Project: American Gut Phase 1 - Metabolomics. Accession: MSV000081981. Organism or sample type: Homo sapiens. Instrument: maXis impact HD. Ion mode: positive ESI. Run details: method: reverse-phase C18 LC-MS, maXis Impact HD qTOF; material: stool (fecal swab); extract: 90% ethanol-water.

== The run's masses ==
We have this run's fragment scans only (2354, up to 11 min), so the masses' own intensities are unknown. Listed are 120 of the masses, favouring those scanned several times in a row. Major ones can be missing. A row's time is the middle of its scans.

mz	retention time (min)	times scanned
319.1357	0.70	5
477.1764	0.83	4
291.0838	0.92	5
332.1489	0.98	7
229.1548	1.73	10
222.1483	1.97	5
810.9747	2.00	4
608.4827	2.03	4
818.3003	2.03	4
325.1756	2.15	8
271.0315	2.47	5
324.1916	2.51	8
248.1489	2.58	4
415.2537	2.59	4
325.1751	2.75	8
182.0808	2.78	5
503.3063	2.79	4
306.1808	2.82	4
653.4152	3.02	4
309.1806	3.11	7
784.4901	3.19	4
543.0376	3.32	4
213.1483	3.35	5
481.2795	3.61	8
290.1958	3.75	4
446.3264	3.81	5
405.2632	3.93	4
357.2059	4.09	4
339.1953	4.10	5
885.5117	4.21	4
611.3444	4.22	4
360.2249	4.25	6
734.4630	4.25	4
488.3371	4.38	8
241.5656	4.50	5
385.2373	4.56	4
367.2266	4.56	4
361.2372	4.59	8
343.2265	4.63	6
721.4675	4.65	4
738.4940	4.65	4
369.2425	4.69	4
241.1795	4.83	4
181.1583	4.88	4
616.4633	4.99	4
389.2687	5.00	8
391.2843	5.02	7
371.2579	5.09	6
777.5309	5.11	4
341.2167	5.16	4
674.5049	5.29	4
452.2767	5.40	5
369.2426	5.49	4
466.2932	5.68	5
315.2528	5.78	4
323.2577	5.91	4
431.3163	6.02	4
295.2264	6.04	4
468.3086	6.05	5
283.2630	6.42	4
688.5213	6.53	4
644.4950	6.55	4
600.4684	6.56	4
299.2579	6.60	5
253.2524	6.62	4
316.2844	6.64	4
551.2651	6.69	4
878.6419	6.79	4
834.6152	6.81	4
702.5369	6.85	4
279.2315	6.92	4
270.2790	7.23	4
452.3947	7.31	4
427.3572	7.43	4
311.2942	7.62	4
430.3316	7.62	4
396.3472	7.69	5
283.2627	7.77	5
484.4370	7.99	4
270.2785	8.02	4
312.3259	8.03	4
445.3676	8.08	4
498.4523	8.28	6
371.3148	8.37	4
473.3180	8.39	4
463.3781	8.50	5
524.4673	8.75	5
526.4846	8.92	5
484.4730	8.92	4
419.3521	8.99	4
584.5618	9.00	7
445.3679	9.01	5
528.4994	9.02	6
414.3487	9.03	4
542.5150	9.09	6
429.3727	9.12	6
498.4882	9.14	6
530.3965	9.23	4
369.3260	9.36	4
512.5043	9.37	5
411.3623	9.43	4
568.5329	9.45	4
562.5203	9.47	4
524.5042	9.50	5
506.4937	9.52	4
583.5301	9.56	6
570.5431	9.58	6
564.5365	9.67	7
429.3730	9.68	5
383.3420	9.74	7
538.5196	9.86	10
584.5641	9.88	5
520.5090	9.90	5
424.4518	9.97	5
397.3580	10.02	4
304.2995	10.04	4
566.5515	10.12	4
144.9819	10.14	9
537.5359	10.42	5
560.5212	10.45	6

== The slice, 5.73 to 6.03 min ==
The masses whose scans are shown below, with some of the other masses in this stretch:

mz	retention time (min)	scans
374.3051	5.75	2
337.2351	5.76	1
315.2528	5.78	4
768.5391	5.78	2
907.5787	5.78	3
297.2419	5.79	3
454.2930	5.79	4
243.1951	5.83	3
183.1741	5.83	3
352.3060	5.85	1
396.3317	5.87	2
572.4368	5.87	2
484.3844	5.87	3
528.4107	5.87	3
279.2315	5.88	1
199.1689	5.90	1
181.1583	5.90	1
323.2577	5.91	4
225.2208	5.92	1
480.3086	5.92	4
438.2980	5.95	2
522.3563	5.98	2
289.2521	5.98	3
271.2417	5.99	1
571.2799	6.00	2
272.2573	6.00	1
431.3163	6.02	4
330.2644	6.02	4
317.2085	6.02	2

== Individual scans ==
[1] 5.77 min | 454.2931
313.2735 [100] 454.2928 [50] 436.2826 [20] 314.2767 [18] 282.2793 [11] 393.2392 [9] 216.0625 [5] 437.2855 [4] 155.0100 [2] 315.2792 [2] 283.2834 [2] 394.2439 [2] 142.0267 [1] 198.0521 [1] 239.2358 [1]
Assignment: Lipid: LPE 16:0 (C21H44NO7P, [M+H]+).
Annotated peaks: 454.2928: C21H45NO7P+ precursor; 436.2826: C21H43NO6P+; 393.2392: C19H38O6P+; 313.2735: C19H37O3+; 282.2793: C18H36NO+; 216.0625: C5H15NO6P+

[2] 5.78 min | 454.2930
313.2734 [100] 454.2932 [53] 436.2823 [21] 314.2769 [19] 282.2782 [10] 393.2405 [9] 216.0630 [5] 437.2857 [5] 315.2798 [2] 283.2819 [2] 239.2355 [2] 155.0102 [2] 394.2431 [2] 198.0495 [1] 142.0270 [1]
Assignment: [M+H]+ of LPE 16:0, C21H44NO7P (rule-based lipid annotation).
Annotated peaks: 454.2932: C21H45NO7P+ precursor; 436.2823: C21H43NO6P+; 393.2405: C19H38O6P+; 313.2734: C19H37O3+; 282.2782: C18H36NO+; 216.0630: C5H15NO6P+

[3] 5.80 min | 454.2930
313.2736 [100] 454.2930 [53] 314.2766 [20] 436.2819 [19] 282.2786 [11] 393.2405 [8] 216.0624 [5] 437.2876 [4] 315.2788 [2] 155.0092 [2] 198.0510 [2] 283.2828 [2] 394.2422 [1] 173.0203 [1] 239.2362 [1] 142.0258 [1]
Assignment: lysophosphatidylethanolamine; LPE 16:0; C21H44NO7P; [M+H]+.
Annotated peaks: 454.2930: C21H45NO7P+ precursor; 436.2819: C21H43NO6P+; 393.2405: C19H38O6P+; 313.2736: C19H37O3+; 282.2786: C18H36NO+; 216.0624: C5H15NO6P+

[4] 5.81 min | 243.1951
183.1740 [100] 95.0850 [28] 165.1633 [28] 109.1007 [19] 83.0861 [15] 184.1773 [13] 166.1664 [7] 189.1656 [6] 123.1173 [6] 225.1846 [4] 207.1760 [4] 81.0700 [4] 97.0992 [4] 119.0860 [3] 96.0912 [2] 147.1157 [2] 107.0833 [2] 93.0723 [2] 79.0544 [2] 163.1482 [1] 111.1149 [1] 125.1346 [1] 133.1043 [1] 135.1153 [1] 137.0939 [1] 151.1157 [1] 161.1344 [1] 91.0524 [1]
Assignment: The ion is C14H27O3+. Estimated probability 1.00.
Annotated peaks: 225.1846: C14H25O2+; 183.1740: C12H23O+; 165.1633: C12H21+; 123.1173: C9H15+; 109.1007: C8H13+; 95.0850: C7H11+; 83.0861: C6H11+; 81.0700: C6H9+

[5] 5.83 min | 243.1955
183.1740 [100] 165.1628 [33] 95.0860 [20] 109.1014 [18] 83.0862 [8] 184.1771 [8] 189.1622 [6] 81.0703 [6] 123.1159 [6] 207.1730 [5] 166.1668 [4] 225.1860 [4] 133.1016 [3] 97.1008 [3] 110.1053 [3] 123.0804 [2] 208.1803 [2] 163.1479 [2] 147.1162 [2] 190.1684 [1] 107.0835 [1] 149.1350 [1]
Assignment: The ion is C14H27O3+. Estimated probability 1.00.
Candidates for C14H26O3 [M+H]+, with the chance of each: [(Z)-12-hydroxydodec-9-enyl] acetate, CC(=O)OCCCCCCCCC=CCCO, p=0.15; none of these, p=0.85
Annotated peaks: 183.1740: C12H23O+; 165.1628: C12H21+; 123.1159: C9H15+; 109.1014: C8H13+; 95.0860: C7H11+; 83.0862: C6H11+; 81.0703: C6H9+

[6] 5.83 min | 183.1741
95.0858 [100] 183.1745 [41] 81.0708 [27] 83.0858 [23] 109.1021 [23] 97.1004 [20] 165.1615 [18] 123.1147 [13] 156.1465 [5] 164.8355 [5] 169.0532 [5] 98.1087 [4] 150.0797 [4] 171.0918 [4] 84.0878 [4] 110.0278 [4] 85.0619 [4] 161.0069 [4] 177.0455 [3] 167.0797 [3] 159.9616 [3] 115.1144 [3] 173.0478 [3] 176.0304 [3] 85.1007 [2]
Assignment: Likely formula C12H22O ([M+H]+, ion C12H23O+). This scan alone may not settle the call. Estimated probability 0.86.
Candidates for C12H22O [M+H]+, with the chance of each: Geosmin, CC1CCCC2(C)CCCCC12O, p=0.30; 8,8a-Dimethyl-2,3,4,4a,5,6,7,8-octahydro-1H-naphthalen-1-ol, CC1CCCC2CCCC(O)C12C, p=0.05; none of these, p=0.65
Annotated peaks: 183.1745: C12H23O+ precursor; 97.1004: C7H13+; 95.0858: C7H11+; 83.0858: C6H11+

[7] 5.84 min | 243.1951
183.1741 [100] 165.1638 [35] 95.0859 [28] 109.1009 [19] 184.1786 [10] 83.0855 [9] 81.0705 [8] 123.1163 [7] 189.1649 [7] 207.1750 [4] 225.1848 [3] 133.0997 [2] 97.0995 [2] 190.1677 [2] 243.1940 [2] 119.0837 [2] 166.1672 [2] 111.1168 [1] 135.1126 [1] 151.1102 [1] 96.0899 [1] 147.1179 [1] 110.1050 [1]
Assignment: The ion is C14H27O3+. Estimated probability 1.00.
Annotated peaks: 243.1940: C14H27O3+ precursor; 207.1750: C14H23O+; 183.1741: C12H23O+; 165.1638: C12H21+; 123.1163: C9H15+; 109.1009: C8H13+; 95.0859: C7H11+; 83.0855: C6H11+; 81.0705: C6H9+

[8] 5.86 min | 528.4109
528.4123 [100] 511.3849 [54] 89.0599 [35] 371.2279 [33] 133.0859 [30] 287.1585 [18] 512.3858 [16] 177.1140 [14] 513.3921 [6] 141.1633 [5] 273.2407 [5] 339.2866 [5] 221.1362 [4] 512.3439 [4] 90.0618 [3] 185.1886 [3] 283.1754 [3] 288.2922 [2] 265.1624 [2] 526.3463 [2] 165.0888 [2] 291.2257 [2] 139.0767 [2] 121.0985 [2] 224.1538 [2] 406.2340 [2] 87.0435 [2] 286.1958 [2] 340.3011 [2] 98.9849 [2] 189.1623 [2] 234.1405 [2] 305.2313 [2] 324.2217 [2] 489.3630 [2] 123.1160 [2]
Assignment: The ion is C26H58NO9+. Estimated probability 1.00. Class: Organooxygen compounds.
Annotated peaks: 528.4123: C26H58NO9+ precursor; 511.3849: C26H55O9+; 371.2279: C16H35O9+; 283.1754: C12H27O7+; 177.1140: C11H15NO+•; 141.1633: C10H21+; 133.0859: C6H13O3+; 89.0599: C4H9O2+

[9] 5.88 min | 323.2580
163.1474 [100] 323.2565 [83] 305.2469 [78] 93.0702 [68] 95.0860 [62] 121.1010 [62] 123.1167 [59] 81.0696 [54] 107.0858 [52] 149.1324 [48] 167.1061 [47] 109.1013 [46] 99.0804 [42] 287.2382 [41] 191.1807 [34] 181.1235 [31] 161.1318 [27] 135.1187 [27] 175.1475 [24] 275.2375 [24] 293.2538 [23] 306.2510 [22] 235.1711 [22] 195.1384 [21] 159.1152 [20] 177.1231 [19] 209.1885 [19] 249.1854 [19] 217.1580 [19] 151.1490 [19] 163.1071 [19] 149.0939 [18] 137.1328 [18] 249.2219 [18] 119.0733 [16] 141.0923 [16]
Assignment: The ion is C20H35O3+. Estimated probability 0.99.
Annotated peaks: 323.2565: C20H35O3+ precursor; 305.2469: C20H33O2+; 275.2375: C19H31O+; 249.2219: C17H29O+; 249.1854: C16H25O2+; 195.1384: C12H19O2+; 175.1475: C13H19+; 167.1061: C10H15O2+; 163.1474: C12H19+; 161.1318: C12H17+; 149.1324: C11H17+; 137.1328: C10H17+; 123.1167: C9H15+; 121.1010: C9H13+; 109.1013: C8H13+; 107.0858: C8H11+; 99.0804: C6H11O+; 95.0860: C7H11+; 93.0702: C7H9+; 81.0696: C6H9+

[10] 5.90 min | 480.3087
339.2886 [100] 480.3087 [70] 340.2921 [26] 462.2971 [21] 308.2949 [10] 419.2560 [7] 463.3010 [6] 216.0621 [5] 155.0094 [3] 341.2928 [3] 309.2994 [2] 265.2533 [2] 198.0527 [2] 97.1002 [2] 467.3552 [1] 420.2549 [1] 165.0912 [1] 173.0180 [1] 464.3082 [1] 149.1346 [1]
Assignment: lysophosphatidylethanolamine; LPE 18:1; C23H46NO7P; [M+H]+. Double-bond position and branching are not determined.
Annotated peaks: 480.3087: C23H47NO7P+ precursor; 462.2971: C23H45NO6P+; 419.2560: C21H40O6P+; 339.2886: C21H39O3+; 308.2949: C20H38NO+; 216.0621: C5H15NO6P+

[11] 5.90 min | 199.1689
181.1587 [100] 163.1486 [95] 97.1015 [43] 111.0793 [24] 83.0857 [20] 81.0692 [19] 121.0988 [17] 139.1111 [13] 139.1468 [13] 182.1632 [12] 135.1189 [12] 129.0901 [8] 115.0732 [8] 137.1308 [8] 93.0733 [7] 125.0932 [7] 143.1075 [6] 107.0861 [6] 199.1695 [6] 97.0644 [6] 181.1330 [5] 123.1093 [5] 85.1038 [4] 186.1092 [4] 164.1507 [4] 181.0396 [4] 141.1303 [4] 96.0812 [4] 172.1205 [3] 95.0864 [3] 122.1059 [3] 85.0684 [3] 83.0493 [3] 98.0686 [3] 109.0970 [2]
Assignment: The ion is C12H23O2+. Estimated probability 1.00. Class: Lactones. May be an in-source fragment.
Annotated peaks: 199.1695: C12H23O2+ precursor; 181.1587: C12H21O+; 163.1486: C12H19+; 143.1075: C8H15O2+; 139.1111: C9H15O+; 129.0901: C7H13O2+; 111.0793: C7H11O+; 107.0861: C8H11+; 97.1015: C7H13+; 97.0644: C6H9O+; 83.0857: C6H11+; 81.0692: C6H9+

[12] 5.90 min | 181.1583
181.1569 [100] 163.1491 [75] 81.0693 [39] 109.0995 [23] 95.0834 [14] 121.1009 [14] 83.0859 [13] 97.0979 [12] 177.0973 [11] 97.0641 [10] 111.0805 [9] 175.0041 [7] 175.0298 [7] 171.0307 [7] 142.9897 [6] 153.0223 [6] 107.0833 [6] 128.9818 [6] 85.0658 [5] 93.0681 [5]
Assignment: Low-mass fragments fit 121.1009 C9H13+, 111.0805 C7H11O+, 83.0859 C6H11+, 81.0693 C6H9+.

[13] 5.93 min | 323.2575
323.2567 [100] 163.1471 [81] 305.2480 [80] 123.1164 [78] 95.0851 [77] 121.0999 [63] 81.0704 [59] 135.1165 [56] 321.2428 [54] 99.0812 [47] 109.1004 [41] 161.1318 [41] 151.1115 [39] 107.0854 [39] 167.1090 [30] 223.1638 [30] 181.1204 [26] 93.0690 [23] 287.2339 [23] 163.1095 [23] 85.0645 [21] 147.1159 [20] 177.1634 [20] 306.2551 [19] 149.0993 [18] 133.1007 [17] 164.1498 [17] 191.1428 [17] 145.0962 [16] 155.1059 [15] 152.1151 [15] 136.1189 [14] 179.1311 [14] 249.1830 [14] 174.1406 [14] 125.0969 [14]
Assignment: The ion is C20H35O3+. Estimated probability 1.00.
Annotated peaks: 323.2567: C20H35O3+ precursor; 306.2551: C20H34O2+•; 305.2480: C20H33O2+; 191.1428: C13H19O+; 177.1634: C13H21+; 174.1406: C13H18+•; 163.1471: C12H19+; 161.1318: C12H17+; 155.1059: C9H15O2+; 151.1115: C10H15O+; 147.1159: C11H15+; 135.1165: C10H15+; 133.1007: C10H13+; 123.1164: C9H15+; 109.1004: C8H13+; 107.0854: C8H11+; 99.0812: C6H11O+; 95.0851: C7H11+; 93.0690: C7H9+; 85.0645: C5H9O+; 81.0704: C6H9+

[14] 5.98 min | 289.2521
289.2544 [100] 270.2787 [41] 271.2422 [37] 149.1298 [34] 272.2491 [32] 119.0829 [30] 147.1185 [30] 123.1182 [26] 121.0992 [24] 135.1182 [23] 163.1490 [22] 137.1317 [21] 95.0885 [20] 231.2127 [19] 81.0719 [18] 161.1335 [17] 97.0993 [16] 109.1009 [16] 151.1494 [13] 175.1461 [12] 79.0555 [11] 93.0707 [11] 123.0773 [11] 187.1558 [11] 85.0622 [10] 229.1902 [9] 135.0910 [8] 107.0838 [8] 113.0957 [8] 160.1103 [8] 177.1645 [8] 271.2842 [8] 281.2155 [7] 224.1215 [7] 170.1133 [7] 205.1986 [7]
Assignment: Precursor loses H2O to 271.2422. Low-mass fragments fit 137.1317 C10H17+, 109.1009 C8H13+.

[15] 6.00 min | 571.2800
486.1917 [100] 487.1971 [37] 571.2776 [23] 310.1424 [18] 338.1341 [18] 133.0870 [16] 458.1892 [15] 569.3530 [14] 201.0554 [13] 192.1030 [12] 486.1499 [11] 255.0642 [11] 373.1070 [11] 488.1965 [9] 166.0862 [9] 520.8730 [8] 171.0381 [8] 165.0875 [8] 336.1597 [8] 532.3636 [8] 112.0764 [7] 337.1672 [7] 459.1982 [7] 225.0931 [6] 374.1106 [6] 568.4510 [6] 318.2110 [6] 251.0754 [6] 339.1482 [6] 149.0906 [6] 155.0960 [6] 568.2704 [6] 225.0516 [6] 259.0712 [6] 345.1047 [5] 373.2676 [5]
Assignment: [M+H]+ of C34H38N2O6; a weak lead is O=C(C1C=CC(c2ccc3c(c2)OCO3)C(C=Cc2ccc3c(c2)OCO3)C1C(=O)N1CCCCC1)N1CCCCC1 or something close to it. Estimated probability 0.51. Class: Benzodioxoles. This scan alone may not settle the call.
Candidates for C34H38N2O6 [M+H]+, with the chance of each: O=C(C1C=CC(c2ccc3c(c2)OCO3)C(C=Cc2ccc3c(c2)OCO3)C1C(=O)N1CCCCC1)N1CCCCC1, p=0.26; O=C(C1C=CC(c2ccc3c(c2)OCO3)C(C(=O)N2CCCCC2)C1C=Cc1ccc2c(c1)OCO2)N1CCCCC1, p=0.12; Pipercyclobutanamide A(rel), O=C(C=CC1C(C=Cc2ccc3c(c2)OCO3)C(C(=O)N2CCCCC2)C1c1ccc2c(c1)OCO2)N1CCCCC1, p=0.05; O=C(C=CC1C(c2ccc3c(c2)OCO3)C=CC(C(=O)N2CCCCC2)C1c1ccc2c(c1)OCO2)N1CCCCC1, p=0.04; O=C(C1C(C=Cc2ccc3c(c2)OCO3)C(C=Cc2ccc3c(c2)OCO3)C1C(=O)N1CCCCC1)N1CCCCC1, p=0.03; none of these, p=0.50
Annotated peaks: 571.2776: C34H39N2O6+ precursor; 486.1917: C29H28NO6+; 458.1892: C32H26O3+•; 373.1070: C23H17O5+; 339.1482: C23H19N2O+; 336.1597: C21H22NO3+; 310.1424: C19H20NO3+; 259.0712: C13H11N2O4+; 255.0642: C15H11O4+; 166.0862: C9H12NO2+; 165.0875: C5H13N2O4+; 112.0764: C6H10NO+

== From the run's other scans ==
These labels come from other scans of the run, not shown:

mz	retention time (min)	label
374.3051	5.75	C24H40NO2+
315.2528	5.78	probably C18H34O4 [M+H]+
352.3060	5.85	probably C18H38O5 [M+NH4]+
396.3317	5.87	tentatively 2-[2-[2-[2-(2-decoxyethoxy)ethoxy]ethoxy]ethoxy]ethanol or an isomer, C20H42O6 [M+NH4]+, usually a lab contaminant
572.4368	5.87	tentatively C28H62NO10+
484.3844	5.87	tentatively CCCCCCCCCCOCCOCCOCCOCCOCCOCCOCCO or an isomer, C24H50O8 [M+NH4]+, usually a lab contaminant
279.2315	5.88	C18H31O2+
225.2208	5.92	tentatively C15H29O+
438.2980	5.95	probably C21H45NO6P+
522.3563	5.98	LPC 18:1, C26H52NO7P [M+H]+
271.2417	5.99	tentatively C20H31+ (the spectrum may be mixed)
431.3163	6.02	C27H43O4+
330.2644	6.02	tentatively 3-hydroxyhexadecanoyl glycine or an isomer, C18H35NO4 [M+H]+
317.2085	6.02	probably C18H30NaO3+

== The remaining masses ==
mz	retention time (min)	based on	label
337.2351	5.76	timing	probably [M+Na]+ of the molecule that gives 315.2528 (C18H34O4)
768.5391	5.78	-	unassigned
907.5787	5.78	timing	probably [2M+H]+ of the molecule that gives 454.2930 (LPE 16:0)
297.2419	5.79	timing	probably [M+H-H2O]+ of the molecule that gives 315.2528 (C18H34O4)
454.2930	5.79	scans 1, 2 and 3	LPE 16:0, C21H44NO7P [M+H]+
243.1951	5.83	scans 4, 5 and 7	C14H27O3+
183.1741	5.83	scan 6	probably C12H22O [M+H]+
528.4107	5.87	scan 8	C26H58NO9+
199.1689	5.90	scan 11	C12H23O2+
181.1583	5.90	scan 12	unassigned
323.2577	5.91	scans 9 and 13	C20H35O3+
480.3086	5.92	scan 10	LPE 18:1, C23H46NO7P [M+H]+
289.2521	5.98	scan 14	unassigned
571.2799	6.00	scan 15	tentatively O=C(C1C=CC(c2ccc3c(c2)OCO3)C(C=Cc2ccc3c(c2)OCO3)C1C(=O)N1CCCCC1)N1CCCCC1 or an isomer, C34H38N2O6 [M+H]+
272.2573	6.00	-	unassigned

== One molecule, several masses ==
- At 5.78 min, 3 masses probably come from one molecule, C18H34O4: 315.2528 [M+H]+, 337.2351 [M+Na]+ and 297.2419 [M+H-H2O]+.
- At 5.79 min, 2 masses probably come from one molecule, LPE 16:0 (C21H44NO7P): 454.2930 [M+H]+ and 907.5787 [2M+H]+.